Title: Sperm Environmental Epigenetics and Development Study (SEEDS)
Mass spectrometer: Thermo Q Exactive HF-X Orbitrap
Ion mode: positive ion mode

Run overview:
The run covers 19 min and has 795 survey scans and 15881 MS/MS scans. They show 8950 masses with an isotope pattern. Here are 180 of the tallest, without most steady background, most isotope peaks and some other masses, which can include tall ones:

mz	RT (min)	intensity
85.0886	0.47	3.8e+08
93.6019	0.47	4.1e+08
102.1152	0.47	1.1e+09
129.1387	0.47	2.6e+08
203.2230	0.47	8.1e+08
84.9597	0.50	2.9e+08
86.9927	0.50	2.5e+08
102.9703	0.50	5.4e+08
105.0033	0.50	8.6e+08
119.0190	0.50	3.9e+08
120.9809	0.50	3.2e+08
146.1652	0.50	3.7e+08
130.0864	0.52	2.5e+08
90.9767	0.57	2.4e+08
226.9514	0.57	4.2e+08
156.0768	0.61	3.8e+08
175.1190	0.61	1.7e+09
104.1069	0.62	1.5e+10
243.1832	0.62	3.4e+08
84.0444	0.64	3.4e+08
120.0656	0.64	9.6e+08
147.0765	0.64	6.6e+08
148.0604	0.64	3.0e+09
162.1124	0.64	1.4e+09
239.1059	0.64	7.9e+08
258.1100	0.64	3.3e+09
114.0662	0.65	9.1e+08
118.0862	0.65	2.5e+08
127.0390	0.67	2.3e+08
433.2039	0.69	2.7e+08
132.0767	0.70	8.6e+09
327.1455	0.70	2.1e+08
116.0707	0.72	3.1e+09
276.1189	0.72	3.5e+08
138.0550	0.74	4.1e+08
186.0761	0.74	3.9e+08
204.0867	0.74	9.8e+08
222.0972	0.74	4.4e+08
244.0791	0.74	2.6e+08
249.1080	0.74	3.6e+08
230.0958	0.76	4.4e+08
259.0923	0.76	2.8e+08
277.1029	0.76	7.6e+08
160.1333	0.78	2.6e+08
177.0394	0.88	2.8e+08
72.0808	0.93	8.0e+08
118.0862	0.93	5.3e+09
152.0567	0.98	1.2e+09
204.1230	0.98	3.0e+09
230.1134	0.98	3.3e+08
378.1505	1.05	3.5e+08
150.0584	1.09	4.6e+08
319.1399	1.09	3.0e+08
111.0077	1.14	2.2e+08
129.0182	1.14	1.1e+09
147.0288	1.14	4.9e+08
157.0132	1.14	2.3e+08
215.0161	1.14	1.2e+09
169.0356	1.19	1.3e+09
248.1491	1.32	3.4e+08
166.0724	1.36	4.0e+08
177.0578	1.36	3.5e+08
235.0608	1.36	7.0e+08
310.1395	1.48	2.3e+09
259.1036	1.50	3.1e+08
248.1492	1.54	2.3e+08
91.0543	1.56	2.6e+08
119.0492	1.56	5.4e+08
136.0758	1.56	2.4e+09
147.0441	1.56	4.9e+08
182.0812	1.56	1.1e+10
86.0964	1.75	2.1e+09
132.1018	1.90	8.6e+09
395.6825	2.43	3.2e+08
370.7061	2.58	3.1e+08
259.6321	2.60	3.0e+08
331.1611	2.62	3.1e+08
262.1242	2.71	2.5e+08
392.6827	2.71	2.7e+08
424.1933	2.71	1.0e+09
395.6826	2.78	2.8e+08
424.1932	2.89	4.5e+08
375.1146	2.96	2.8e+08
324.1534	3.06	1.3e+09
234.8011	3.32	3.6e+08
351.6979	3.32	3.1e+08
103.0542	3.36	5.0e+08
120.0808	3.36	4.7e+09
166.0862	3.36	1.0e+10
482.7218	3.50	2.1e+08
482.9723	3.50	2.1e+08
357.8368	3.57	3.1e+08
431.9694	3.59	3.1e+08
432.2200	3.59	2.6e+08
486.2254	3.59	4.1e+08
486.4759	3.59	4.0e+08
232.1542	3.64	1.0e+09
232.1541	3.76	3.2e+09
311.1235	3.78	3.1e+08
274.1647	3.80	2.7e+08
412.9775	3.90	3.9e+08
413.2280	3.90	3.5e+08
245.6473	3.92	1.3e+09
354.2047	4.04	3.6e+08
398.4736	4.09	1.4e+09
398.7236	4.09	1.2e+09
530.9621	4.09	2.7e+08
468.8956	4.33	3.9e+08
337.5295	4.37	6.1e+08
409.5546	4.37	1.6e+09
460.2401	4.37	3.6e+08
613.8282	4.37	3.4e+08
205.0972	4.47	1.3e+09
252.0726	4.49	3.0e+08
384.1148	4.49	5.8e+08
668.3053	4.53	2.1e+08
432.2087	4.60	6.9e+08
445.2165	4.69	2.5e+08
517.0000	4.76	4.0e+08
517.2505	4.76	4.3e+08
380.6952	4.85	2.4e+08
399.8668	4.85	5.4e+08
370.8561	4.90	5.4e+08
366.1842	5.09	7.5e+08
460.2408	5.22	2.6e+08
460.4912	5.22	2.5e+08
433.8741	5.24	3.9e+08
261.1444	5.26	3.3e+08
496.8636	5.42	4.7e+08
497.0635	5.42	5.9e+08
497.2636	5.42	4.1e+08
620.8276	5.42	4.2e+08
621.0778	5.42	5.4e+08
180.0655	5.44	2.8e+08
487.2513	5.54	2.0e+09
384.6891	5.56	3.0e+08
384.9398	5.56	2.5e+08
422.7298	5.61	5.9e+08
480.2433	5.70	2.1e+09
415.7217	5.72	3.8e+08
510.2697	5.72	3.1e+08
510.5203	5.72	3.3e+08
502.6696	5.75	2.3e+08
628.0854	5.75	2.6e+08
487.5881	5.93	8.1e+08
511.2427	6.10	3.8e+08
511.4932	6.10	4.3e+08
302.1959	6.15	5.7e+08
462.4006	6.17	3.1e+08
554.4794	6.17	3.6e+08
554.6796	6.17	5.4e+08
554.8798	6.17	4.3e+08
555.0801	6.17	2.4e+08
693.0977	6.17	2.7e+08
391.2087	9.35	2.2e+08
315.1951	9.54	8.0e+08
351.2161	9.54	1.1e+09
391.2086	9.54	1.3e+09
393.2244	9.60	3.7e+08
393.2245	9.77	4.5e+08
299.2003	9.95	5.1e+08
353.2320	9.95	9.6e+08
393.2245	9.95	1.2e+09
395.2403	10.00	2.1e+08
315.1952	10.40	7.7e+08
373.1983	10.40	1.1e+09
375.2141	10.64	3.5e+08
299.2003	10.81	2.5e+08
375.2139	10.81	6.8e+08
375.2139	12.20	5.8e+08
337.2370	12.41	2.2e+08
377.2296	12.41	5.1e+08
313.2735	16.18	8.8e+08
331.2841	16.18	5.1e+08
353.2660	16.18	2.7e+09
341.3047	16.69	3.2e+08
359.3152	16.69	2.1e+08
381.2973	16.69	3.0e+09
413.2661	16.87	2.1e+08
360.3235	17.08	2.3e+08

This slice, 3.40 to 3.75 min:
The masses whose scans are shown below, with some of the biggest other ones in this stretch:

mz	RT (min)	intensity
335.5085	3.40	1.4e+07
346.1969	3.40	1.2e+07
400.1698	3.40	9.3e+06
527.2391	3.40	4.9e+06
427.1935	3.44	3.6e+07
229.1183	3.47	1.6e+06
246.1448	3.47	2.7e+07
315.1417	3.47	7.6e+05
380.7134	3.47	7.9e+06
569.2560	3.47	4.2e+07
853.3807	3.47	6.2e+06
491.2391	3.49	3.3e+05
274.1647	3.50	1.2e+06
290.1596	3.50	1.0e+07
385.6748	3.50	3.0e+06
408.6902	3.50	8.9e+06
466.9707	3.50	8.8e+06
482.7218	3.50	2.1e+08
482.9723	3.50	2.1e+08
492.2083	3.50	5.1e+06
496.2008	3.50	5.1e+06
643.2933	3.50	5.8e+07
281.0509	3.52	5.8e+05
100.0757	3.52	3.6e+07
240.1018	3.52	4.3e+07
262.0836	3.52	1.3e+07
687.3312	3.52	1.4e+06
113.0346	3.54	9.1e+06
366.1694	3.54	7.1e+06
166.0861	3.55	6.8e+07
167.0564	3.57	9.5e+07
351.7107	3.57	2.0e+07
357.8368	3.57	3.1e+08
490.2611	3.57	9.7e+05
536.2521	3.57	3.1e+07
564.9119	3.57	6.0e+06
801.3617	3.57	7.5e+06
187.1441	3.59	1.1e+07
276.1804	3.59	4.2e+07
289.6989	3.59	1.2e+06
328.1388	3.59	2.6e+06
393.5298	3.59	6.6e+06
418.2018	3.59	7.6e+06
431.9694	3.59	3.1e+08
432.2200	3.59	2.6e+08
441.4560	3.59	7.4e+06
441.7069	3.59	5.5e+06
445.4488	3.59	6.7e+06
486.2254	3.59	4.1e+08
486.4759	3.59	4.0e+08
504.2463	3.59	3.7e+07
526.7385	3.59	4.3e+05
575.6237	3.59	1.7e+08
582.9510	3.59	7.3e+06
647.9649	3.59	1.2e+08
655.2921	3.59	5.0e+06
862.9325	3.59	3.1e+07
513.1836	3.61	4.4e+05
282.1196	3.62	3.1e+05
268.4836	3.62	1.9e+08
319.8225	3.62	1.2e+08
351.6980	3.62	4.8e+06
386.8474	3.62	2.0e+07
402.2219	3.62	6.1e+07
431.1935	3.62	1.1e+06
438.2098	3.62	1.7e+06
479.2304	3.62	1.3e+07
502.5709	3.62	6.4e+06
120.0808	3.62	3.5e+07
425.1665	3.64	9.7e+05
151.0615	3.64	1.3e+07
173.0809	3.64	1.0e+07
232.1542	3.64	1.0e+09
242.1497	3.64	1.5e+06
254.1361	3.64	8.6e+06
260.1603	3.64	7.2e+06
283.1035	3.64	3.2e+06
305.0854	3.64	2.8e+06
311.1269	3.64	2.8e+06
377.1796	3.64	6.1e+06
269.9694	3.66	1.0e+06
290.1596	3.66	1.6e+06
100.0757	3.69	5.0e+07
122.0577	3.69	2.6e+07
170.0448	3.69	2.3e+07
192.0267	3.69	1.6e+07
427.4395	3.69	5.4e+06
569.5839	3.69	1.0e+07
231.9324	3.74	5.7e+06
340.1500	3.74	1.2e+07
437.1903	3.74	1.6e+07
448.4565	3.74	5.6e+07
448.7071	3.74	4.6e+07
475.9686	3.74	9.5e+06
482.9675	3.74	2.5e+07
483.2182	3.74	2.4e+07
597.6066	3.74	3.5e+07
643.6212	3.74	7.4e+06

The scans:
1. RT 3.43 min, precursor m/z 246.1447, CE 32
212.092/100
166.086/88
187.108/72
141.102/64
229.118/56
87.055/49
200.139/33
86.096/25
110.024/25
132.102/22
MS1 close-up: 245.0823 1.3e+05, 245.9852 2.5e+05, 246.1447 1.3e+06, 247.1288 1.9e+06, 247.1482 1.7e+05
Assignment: C10H20N3O4+; most likely C10H19N3O4 as [M+H]+. No structure assigned. Estimated probability 0.99.
Possible structures for C10H19N3O4 [M+H]+ (probability): Asparaginyl-Isoleucine, CCC(C)C(NC(=O)C(N)CC(N)=O)C(=O)O, p=18% | Asn-Leu, CC(C)CC(NC(=O)C(N)CC(N)=O)C(=O)O, p=4% | something else, p=78%
Fragment ions: 86.096 = C5H12N+ | 87.055 = C3H7N2O+ | 110.024 = C5H4NO2+ | 132.102 = C6H14NO2+ | 141.102 = C7H13N2O+ | 166.086 = C9H12NO2+ | 187.108 = C8H15N2O3+ loss of C2H5NO | 200.139 = C9H18N3O2+ loss of CH2O2 | 229.118 = C10H17N2O4+ loss of NH3

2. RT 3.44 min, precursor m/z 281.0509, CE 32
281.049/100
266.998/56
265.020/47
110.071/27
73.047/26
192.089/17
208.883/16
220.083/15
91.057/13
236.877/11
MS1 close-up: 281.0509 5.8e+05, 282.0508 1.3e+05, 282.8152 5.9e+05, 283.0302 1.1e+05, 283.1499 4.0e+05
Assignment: Reads as siloxane background ion. Estimated probability 0.95.

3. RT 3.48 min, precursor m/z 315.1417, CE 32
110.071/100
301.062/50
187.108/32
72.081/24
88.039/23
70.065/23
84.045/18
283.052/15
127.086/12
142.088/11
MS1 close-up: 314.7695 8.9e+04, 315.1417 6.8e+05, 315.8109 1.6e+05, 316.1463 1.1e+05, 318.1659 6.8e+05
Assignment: Fragments with one fitting formula: 127.086 C6H11N2O+, 110.071 C5H8N3+, 88.039 C3H6NO2+, 84.045 C4H6NO+, 72.081 C4H10N+, 70.065 C4H8N+. Commonly read as 110.071 (histidine immonium), 84.045 (glutamate or glutamine fragment), 70.065 (proline immonium), though other structures fit. No formula scored well. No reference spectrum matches.

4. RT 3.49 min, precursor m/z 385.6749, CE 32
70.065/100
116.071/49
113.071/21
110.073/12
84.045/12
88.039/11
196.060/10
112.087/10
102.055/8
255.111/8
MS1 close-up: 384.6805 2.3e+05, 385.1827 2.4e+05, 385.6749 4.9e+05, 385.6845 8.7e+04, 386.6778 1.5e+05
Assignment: Fragments with one fitting formula: 116.071 C5H10NO2+, 113.071 C5H9N2O+, 112.087 C5H10N3+, 102.055 C4H8NO2+, 84.045 C4H6NO+, 70.065 C4H8N+. Commonly read as 70.065 (proline immonium), though other structures fit. No formula scored well. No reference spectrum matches.

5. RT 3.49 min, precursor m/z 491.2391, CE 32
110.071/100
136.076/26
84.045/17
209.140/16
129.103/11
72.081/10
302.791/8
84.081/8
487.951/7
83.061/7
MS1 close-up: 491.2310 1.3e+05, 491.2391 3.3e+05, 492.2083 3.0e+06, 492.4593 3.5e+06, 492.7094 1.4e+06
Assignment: Fragments with one fitting formula: 136.076 C8H10NO+, 110.071 C5H8N3+, 84.081 C5H10N+, 84.045 C4H6NO+, 83.061 C4H7N2+, 72.081 C4H10N+. Commonly read as 136.076 (tyrosine immonium), 110.071 (histidine immonium), 84.045 (glutamate or glutamine fragment), though other structures fit. No formula scored well. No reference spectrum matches. The spectrum may be mixed.

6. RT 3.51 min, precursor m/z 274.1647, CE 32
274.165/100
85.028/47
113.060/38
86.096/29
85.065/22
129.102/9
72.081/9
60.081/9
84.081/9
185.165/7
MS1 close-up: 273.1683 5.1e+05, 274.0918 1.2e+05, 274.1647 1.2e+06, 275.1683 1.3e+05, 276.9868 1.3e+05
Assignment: Lipid: CAR 6:1;O (C13H23NO5, [M+H]+).
Fragment ions: 60.081 = C3H10N+ | 72.081 = C4H10N+ | 84.081 = C5H10N+ | 85.028 = C4H5O2+ | 85.065 = C5H9O+ | 86.096 = C5H12N+ | 113.060 = C6H9O2+ | 274.165 = C13H24NO5+ precursor

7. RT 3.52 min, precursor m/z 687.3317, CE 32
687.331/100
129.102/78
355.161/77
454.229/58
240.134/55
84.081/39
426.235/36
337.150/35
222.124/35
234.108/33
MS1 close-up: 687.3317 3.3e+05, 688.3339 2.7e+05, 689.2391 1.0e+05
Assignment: Fragments with one fitting formula: 129.102 C6H13N2O+, 84.081 C5H10N+. Commonly read as 84.081 (lysine or pipecolate immonium), though other structures fit. No formula scored well. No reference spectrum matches.

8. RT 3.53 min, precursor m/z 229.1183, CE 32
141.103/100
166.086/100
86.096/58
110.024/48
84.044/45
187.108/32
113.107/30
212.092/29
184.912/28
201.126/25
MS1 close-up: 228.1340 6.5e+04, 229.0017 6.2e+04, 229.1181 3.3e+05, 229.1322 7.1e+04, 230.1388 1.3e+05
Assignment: Appears at about the same time as scan 1, and the two masses fit one molecule, C10H19N3O4, as [M+H]+ there and [M+H-NH3]+ here. So this ion is probably C10H17N2O4+.
Fragment ions: 84.044 = C4H6NO+ | 86.096 = C5H12N+ | 110.024 = C5H4NO2+ | 113.107 = C6H13N2+ | 141.103 = C7H13N2O+ loss of C3H4O3 | 166.086 = C9H12NO2+ loss of CH5NO2 | 187.108 = C8H15N2O3+ loss of C2H2O | 212.092 = C10H14NO4+ loss of NH3

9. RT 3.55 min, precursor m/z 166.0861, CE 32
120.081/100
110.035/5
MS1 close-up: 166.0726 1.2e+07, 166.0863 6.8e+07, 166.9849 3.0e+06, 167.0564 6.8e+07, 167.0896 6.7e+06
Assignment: Composition C9H12NO2+; not identified further. Estimated probability 1.00. Class: Carboxylic acids and derivatives. Possibly formed in the source.
Fragment ions: 120.081 = C8H10N+ loss of CH2O2

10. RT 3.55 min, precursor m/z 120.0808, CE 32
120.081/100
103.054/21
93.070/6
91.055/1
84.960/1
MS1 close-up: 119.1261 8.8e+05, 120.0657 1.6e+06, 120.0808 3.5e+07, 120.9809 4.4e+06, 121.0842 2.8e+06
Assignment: Composition C8H10N+; not identified further. Possibly formed in the source. Estimated probability 1.00.
Fragment ions: 91.055 = C7H7+ loss of CH3N | 93.070 = C7H9+ loss of HCN | 103.054 = C8H7+ loss of NH3 | 120.081 = C8H10N+ precursor

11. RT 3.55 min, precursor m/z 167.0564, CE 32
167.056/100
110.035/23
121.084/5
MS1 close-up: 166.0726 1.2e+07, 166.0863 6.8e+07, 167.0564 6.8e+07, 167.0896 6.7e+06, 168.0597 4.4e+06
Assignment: Likely 1-Methylxanthine, Cn1c(=O)[nH]c2nc[nH]c2c1=O (C6H6N4O2, [M+H]+). Estimated probability 0.87. Class: Imidazopyrimidines.
Possible structures for C6H6N4O2 [M+H]+ (probability): 1-Methylxanthine, Cn1c(=O)[nH]c2nc[nH]c2c1=O, p=87% | something else, p=13%
Fragment ions: 110.035 = C4H4N3O+ loss of C2H3NO | 167.056 = C6H7N4O2+ precursor

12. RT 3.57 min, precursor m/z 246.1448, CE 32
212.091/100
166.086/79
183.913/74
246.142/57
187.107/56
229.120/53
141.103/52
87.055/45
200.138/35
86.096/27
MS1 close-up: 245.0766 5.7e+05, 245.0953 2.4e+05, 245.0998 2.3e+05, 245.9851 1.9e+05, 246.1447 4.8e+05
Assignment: Fragments with one fitting formula: 141.103 C7H13N2O+, 87.055 C3H7N2O+, 86.096 C5H12N+. Commonly read as 86.096 (leucine or isoleucine immonium), though other structures fit. No formula scored well. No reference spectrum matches.

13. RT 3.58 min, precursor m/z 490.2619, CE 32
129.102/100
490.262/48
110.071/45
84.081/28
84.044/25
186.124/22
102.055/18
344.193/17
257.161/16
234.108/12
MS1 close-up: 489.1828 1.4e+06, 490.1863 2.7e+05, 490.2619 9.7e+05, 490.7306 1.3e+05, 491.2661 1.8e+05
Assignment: C19H36N7O8+; most likely C19H35N7O8 as [M+H]+. No structure assigned. A better scan would help confirm this. Estimated probability 0.93.
Fragment ions: 84.044 = C4H6NO+ | 84.081 = C5H10N+ | 102.055 = C4H8NO2+ | 110.071 = C5H8N3+ | 129.102 = C6H13N2O+ | 186.124 = C8H16N3O2+ | 234.108 = C8H16N3O5+ | 257.161 = C11H21N4O3+ | 344.193 = C14H26N5O5+ | 490.262 = C19H36N7O8+ precursor

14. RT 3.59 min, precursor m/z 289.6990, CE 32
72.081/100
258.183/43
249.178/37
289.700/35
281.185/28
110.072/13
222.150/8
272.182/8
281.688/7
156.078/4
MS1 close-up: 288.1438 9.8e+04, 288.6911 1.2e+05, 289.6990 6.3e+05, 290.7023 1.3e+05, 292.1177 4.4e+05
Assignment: Fragments with one fitting formula: 72.081 C4H10N+. No formula scored well. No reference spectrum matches.

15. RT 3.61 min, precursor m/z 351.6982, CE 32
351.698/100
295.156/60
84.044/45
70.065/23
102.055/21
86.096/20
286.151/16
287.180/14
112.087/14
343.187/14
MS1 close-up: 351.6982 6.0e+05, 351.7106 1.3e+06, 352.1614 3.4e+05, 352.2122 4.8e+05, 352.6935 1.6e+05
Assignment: Fragments with one fitting formula: 112.087 C5H10N3+, 102.055 C4H8NO2+, 86.096 C5H12N+, 84.044 C4H6NO+, 70.065 C4H8N+. Commonly read as 86.096 (leucine or isoleucine immonium), 84.044 (glutamate or glutamine fragment), 70.065 (proline immonium), though other structures fit. No formula scored well. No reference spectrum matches. The spectrum may be mixed.

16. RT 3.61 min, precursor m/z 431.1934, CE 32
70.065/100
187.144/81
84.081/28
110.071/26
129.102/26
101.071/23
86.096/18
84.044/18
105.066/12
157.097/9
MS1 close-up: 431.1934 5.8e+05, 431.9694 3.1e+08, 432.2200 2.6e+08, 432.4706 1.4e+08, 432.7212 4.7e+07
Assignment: Fragments with one fitting formula: 157.097 C7H13N2O2+, 129.102 C6H13N2O+, 110.071 C5H8N3+, 105.066 C3H9N2O2+, 101.071 C4H9N2O+, 86.096 C5H12N+, 84.081 C5H10N+, 84.044 C4H6NO+, 70.065 C4H8N+. Commonly read as 110.071 (histidine immonium), 86.096 (leucine or isoleucine immonium), 84.081 (lysine or pipecolate immonium), though other structures fit. No formula scored well. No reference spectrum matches. The spectrum may be mixed.

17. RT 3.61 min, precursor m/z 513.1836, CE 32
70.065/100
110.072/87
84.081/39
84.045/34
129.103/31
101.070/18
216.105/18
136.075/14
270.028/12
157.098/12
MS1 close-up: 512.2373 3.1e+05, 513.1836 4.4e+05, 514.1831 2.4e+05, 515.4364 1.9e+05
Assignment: Fragments with one fitting formula: 157.098 C7H13N2O2+, 129.103 C6H13N2O+, 110.072 C5H8N3+, 101.070 C4H9N2O+, 84.081 C5H10N+, 84.045 C4H6NO+, 70.065 C4H8N+. Commonly read as 110.072 (histidine immonium), 84.081 (lysine or pipecolate immonium), 84.045 (glutamate or glutamine fragment), though other structures fit. No formula scored well. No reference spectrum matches.

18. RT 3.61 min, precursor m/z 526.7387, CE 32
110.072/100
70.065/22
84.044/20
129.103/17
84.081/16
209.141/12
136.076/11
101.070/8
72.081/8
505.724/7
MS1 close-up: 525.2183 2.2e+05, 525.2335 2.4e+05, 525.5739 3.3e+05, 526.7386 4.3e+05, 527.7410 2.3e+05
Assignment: Fragments with one fitting formula: 136.076 C8H10NO+, 129.103 C6H13N2O+, 110.072 C5H8N3+, 101.070 C4H9N2O+, 84.081 C5H10N+, 84.044 C4H6NO+, 72.081 C4H10N+, 70.065 C4H8N+. Commonly read as 110.072 (histidine immonium), 84.081 (lysine or pipecolate immonium), 84.044 (glutamate or glutamine fragment), though other structures fit. No formula scored well. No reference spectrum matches.

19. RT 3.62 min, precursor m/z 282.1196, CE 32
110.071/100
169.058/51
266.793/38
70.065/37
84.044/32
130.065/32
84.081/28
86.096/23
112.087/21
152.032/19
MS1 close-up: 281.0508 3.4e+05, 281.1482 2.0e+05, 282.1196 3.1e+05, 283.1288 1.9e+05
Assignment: Ion formula probably C11H16N5O4+. Estimated probability 0.68.
Fragment ions: 70.065 = C4H8N+ | 84.044 = C4H6NO+ | 84.081 = C5H10N+ | 86.096 = C5H12N+ | 110.071 = C5H8N3+ | 112.087 = C5H10N3+ | 130.065 = C9H8N+

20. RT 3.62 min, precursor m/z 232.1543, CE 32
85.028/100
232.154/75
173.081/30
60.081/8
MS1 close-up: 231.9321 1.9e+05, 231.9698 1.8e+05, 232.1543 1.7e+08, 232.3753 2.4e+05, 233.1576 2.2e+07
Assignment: Composition C11H22NO4+; not identified further. Estimated probability 1.00.
Fragment ions: 60.081 = C3H10N+ | 85.028 = C4H5O2+ | 173.081 = C8H13O4+ loss of C3H9N | 232.154 = C11H22NO4+ precursor

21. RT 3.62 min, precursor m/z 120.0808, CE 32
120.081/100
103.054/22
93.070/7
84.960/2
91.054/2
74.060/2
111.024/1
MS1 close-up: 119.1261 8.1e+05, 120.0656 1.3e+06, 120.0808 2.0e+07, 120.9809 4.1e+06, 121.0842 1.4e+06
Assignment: Composition C8H10N+; not identified further. Possibly formed in the source. Estimated probability 1.00.
Fragment ions: 91.054 = C7H7+ loss of CH3N | 93.070 = C7H9+ loss of HCN | 103.054 = C8H7+ loss of NH3 | 120.081 = C8H10N+ precursor

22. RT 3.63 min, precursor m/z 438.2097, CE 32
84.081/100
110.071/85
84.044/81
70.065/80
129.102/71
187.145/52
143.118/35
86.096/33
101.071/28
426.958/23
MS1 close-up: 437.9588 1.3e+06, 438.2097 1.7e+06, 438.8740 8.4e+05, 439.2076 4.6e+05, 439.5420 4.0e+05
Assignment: Fragments with one fitting formula: 143.118 C7H15N2O+, 129.102 C6H13N2O+, 110.071 C5H8N3+, 101.071 C4H9N2O+, 86.096 C5H12N+, 84.081 C5H10N+, 84.044 C4H6NO+, 70.065 C4H8N+. Commonly read as 110.071 (histidine immonium), 86.096 (leucine or isoleucine immonium), 84.081 (lysine or pipecolate immonium), though other structures fit. No formula scored well. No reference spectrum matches. The spectrum may be mixed.

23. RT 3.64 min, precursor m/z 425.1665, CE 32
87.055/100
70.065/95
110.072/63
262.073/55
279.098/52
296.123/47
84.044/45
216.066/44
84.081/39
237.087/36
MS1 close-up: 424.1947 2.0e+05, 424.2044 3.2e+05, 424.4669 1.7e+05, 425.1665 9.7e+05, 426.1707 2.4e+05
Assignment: Ion formula probably C18H25N4O8+. Estimated probability 0.83.
Possible structures for C18H24N4O8 [M+H]+ (probability): Glu-Asn-Tyr, NC(=O)CC(NC(=O)C(N)CCC(=O)O)C(=O)NC(Cc1ccc(O)cc1)C(=O)O, p=19% | Gln-Asp-Tyr, NC(=O)CCC(N)C(=O)NC(CC(=O)O)C(=O)NC(Cc1ccc(O)cc1)C(=O)O, p=5% | NC(=O)CCC(NC(=O)CC(N)C(=O)NC(Cc1ccc(O)cc1)C(=O)O)C(=O)O (in silico), p=3% | something else, p=73%
Fragment ions: 70.065 = C4H8N+ | 84.044 = C4H6NO+ | 84.081 = C5H10N+ | 87.055 = C3H7N2O+ | 110.072 = C5H8N3+ | 216.066 = C12H10NO3+ | 237.087 = C11H13N2O4+ | 262.073 = C16H10N2O2+• | 279.098 = C13H15N2O5+ | 296.123 = C13H18N3O5+

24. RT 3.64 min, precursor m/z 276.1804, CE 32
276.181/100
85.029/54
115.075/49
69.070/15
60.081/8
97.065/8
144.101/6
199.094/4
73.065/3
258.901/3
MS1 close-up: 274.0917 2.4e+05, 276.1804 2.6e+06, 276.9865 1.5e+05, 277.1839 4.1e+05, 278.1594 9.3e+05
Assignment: Fragments are those of a acylcarnitine. Mass fits CAR 6:0;O, C13H25NO5, as [M+H]+.
Fragment ions: 60.081 = C3H10N+ | 69.070 = C5H9+ | 73.065 = C4H9O+ | 85.029 = C4H5O2+ | 97.065 = C6H9O+ | 115.075 = C6H11O2+ | 144.101 = C7H14NO2+ | 276.181 = C13H26NO5+ precursor

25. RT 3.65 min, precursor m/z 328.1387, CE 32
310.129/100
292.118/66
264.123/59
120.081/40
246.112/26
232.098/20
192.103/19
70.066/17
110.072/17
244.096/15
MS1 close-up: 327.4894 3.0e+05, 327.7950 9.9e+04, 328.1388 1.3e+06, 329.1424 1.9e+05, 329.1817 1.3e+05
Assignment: C15H22NO7+; most likely C15H21NO7 as [M+H]+. No structure assigned. Estimated probability 0.99.
Possible structures for C15H21NO7 [M+H]+ (probability): O=CC(NC(Cc1ccccc1)C(=O)O)C(O)C(O)C(O)CO, p=31% | 2-amino-4,6,7,8,9-pentahydroxy-1-phenylnonane-3,5-dione, NC(Cc1ccccc1)C(=O)C(O)C(=O)C(O)C(O)C(O)CO, p=6% | something else, p=63%
Fragment ions: 70.066 = C4H8N+ | 120.081 = C8H10N+ | 192.103 = C11H14NO2+ | 232.098 = C13H14NO3+ | 246.112 = C14H16NO3+ | 264.123 = C14H18NO4+ loss of CH2O2 + H2O | 292.118 = C15H18NO5+ loss of 2 H2O | 310.129 = C15H20NO6+ loss of H2O

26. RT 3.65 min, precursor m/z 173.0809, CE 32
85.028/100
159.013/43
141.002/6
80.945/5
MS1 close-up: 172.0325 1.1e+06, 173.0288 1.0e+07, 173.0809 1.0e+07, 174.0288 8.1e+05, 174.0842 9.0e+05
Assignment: Comes out with scan 20, whose fragments include this mass, so it may be a piece broken off in the ion source. Without that clue: Composition C8H13O4+; not identified further. Possibly formed in the source. Estimated probability 0.94.
Fragment ions: 85.028 = C4H5O2+ loss of C4H8O2

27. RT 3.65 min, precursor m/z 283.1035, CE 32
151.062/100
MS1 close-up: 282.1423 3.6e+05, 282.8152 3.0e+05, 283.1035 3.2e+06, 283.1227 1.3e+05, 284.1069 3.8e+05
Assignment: C11H15N4O5+; most likely C11H14N4O5 as [M+H]+. No structure assigned. Estimated probability 0.72.
Fragment ions: 151.062 = C6H7N4O+

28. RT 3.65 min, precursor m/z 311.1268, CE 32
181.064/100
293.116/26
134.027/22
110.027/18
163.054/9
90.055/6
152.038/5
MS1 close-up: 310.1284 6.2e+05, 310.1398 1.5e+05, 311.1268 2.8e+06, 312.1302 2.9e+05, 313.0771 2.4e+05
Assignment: C11H23N2O6S+; most likely C11H22N2O6S as [M+H]+. No structure assigned. Estimated probability 0.99.
Possible structures for C11H22N2O6S [M+H]+ (probability): CC(C)(CO)C(O)C(=O)NCCC(=O)NCCS(=O)O (in silico), p=20% | something else, p=80%
Fragment ions: 90.055 = C3H8NO2+ | 110.027 = C2H8NO2S+ | 134.027 = C4H8NO2S+ | 152.038 = C4H10NO3S+ | 163.054 = C5H11N2O2S+ | 181.064 = C5H13N2O3S+ | 293.116 = C11H21N2O5S+ loss of H2O

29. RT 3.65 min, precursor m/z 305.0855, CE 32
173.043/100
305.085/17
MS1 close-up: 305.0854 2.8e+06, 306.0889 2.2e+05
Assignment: Elutes with scan 27, and together they fit one molecule, C11H14N4O5, as [M+H]+ there and [M+Na]+ here. The ion is then C11H14N4NaO5+.
Fragment ions: 173.043 = C6H6N4NaO+ | 305.085 = C11H14N4NaO5+ precursor

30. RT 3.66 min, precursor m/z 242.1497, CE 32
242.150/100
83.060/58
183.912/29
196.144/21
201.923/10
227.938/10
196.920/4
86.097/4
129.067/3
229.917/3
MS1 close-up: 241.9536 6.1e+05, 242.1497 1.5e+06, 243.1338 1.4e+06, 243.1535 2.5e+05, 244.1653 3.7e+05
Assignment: Composition C11H20N3O3+; not identified further. This ion alone may not settle the call. Estimated probability 0.98.
Fragment ions: 83.060 = C4H7N2+ | 86.097 = C5H12N+ | 129.067 = C5H9N2O2+ | 196.144 = C10H18N3O+ loss of CH2O2 | 242.150 = C11H20N3O3+ precursor

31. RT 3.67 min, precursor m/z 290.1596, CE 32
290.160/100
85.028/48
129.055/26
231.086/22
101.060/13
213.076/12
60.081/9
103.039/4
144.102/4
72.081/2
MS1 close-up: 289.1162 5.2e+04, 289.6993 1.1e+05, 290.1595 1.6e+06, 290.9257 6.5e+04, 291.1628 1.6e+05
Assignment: A weak lead: CAR 6:1;O2, C13H23NO6, [M+H]+. Estimated probability 0.72.
Fragment ions: 60.081 = C3H10N+ | 72.081 = C4H10N+ | 85.028 = C4H5O2+ | 101.060 = C5H9O2+ | 103.039 = C4H7O3+ | 129.055 = C6H9O3+ | 144.102 = C7H14NO2+ | 213.076 = C10H13O5+ | 231.086 = C10H15O6+ loss of C3H9N | 290.160 = C13H24NO6+ precursor

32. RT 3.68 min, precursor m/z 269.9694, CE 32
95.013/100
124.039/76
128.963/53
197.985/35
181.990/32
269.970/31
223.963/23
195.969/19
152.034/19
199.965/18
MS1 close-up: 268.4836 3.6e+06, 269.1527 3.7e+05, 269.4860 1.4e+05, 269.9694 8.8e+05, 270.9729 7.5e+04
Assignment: Mass differences fit CH2O2 to 223.963, C2H2O3 to 195.969. Fragments with one fitting formula: 95.013 C5H3O2+. No formula scored well. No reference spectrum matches.

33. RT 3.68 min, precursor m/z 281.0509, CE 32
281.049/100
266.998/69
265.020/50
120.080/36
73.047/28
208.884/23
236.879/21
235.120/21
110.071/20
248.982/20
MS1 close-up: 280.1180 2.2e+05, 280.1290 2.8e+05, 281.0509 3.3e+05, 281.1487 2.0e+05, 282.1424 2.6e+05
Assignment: Reads as siloxane background ion. Estimated probability 0.95. The spectrum may be mixed.

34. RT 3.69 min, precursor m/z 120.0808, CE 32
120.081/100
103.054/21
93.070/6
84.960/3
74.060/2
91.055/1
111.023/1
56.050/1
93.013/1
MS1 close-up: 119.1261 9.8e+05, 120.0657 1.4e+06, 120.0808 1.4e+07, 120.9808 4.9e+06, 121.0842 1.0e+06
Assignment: Composition C8H10N+; not identified further. Possibly formed in the source. Estimated probability 1.00.
Fragment ions: 56.050 = C3H6N+ loss of C5H4 | 91.055 = C7H7+ loss of CH3N | 93.070 = C7H9+ loss of HCN | 103.054 = C8H7+ loss of NH3 | 120.081 = C8H10N+ precursor

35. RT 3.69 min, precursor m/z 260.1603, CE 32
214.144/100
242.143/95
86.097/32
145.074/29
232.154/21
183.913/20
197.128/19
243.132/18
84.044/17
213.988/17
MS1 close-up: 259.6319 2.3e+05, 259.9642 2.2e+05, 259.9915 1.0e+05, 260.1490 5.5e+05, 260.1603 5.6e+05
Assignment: C11H22N3O4+; most likely C11H21N3O4 as [M+H]+. No structure assigned. The spectrum may be mixed.

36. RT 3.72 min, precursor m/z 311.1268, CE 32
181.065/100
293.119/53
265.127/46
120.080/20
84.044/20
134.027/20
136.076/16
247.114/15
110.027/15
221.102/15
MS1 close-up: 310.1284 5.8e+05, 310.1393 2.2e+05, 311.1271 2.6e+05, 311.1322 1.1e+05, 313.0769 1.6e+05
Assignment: Fragments with one fitting formula: 136.076 C8H10NO+. Commonly read as 136.076 (tyrosine immonium), though other structures fit. No formula scored well. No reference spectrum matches.

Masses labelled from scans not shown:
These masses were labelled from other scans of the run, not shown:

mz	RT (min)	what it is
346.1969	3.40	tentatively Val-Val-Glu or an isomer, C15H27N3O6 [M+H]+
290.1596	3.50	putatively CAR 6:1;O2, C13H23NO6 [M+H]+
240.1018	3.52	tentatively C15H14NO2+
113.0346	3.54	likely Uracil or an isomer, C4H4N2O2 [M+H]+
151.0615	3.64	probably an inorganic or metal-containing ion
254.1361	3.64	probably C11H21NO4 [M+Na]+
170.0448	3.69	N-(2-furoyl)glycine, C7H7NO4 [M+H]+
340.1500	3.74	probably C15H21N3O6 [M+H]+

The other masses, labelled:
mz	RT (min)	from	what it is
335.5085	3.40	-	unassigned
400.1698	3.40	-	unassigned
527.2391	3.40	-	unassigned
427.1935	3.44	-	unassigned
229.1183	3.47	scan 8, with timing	probably [M+H-NH3]+ of the molecule that gives 246.1448 (C10H19N3O4)
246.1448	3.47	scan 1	probably C10H19N3O4 [M+H]+
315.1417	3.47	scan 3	unassigned
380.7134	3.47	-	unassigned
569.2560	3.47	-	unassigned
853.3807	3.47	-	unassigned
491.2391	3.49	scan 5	unassigned
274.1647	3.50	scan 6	CAR 6:1;O, C13H23NO5 [M+H]+
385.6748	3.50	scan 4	unassigned
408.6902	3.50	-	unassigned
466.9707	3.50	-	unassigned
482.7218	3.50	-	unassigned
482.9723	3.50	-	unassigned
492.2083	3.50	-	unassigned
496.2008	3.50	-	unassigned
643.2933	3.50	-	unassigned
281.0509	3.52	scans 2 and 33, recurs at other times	probably a siloxane background ion (perhaps background, or a peak's tail)
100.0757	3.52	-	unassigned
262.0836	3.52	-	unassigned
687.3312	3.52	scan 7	unassigned
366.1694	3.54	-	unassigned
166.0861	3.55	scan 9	C9H12NO2+
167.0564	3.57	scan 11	likely 1-Methylxanthine, C6H6N4O2 [M+H]+
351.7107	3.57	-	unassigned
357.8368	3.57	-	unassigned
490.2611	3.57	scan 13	probably C19H35N7O8 [M+H]+
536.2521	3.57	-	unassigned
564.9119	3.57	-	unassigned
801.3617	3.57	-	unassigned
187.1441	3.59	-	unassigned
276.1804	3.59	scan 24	CAR 6:0;O, C13H25NO5 [M+H]+
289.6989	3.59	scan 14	unassigned
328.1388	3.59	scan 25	probably C15H21NO7 [M+H]+
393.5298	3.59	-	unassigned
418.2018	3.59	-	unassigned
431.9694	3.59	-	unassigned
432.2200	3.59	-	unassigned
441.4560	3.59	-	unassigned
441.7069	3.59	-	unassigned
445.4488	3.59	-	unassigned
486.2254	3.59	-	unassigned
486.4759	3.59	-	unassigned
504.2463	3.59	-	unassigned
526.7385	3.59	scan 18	unassigned
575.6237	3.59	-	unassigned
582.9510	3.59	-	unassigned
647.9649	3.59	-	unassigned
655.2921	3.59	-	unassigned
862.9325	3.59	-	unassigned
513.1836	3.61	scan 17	unassigned
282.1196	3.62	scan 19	tentatively C11H16N5O4+
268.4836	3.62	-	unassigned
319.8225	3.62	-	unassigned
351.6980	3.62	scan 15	unassigned
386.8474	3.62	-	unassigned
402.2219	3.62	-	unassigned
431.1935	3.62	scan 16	unassigned
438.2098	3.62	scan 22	unassigned
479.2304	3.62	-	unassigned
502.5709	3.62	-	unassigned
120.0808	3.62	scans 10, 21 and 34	C8H10N+
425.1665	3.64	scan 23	tentatively C18H25N4O8+
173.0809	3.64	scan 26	C8H13O4+
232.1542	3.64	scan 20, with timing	probably [M+H]+ of the molecule that gives 254.1361 (C11H21NO4)
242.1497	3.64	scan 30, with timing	probably [M+H-H2O]+ of the molecule that gives 260.1603 (C11H21N3O4)
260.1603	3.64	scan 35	probably C11H21N3O4 [M+H]+ (the spectrum may be mixed)
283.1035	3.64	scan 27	probably C11H14N4O5 [M+H]+
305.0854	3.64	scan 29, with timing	probably [M+Na]+ of the molecule that gives 283.1035 (C11H14N4O5)
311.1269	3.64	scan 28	probably C11H22N2O6S [M+H]+
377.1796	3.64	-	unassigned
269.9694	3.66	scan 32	unassigned
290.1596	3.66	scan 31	tentatively CAR 6:1;O2, C13H23NO6 [M+H]+
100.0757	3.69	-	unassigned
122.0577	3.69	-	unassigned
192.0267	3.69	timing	probably [M+Na]+ of the molecule that gives 170.0448 (N-(2-furoyl)glycine)
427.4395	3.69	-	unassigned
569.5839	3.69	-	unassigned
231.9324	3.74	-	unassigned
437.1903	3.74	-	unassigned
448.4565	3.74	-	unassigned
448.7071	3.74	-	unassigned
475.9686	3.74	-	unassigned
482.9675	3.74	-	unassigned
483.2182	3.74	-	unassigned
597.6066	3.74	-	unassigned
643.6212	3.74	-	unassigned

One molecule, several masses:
- At 3.47 min, 2 masses probably come from one molecule, C10H19N3O4: 246.1448 [M+H]+ and 229.1183 [M+H-NH3]+.
- At 3.64 min, 2 masses probably come from one molecule, C11H21N3O4: 260.1603 [M+H]+ and 242.1497 [M+H-H2O]+.
- At 3.64 min, 2 masses probably come from one molecule, C11H14N4O5: 283.1035 [M+H]+ and 305.0854 [M+Na]+.
- At 3.64 min, 2 masses probably come from one molecule, C11H21NO4: 254.1361 [M+Na]+ and 232.1542 [M+H]+.
- At 3.69 min, 2 masses probably come from one molecule, N-(2-furoyl)glycine (C7H7NO4): 170.0448 [M+H]+ and 192.0267 [M+Na]+.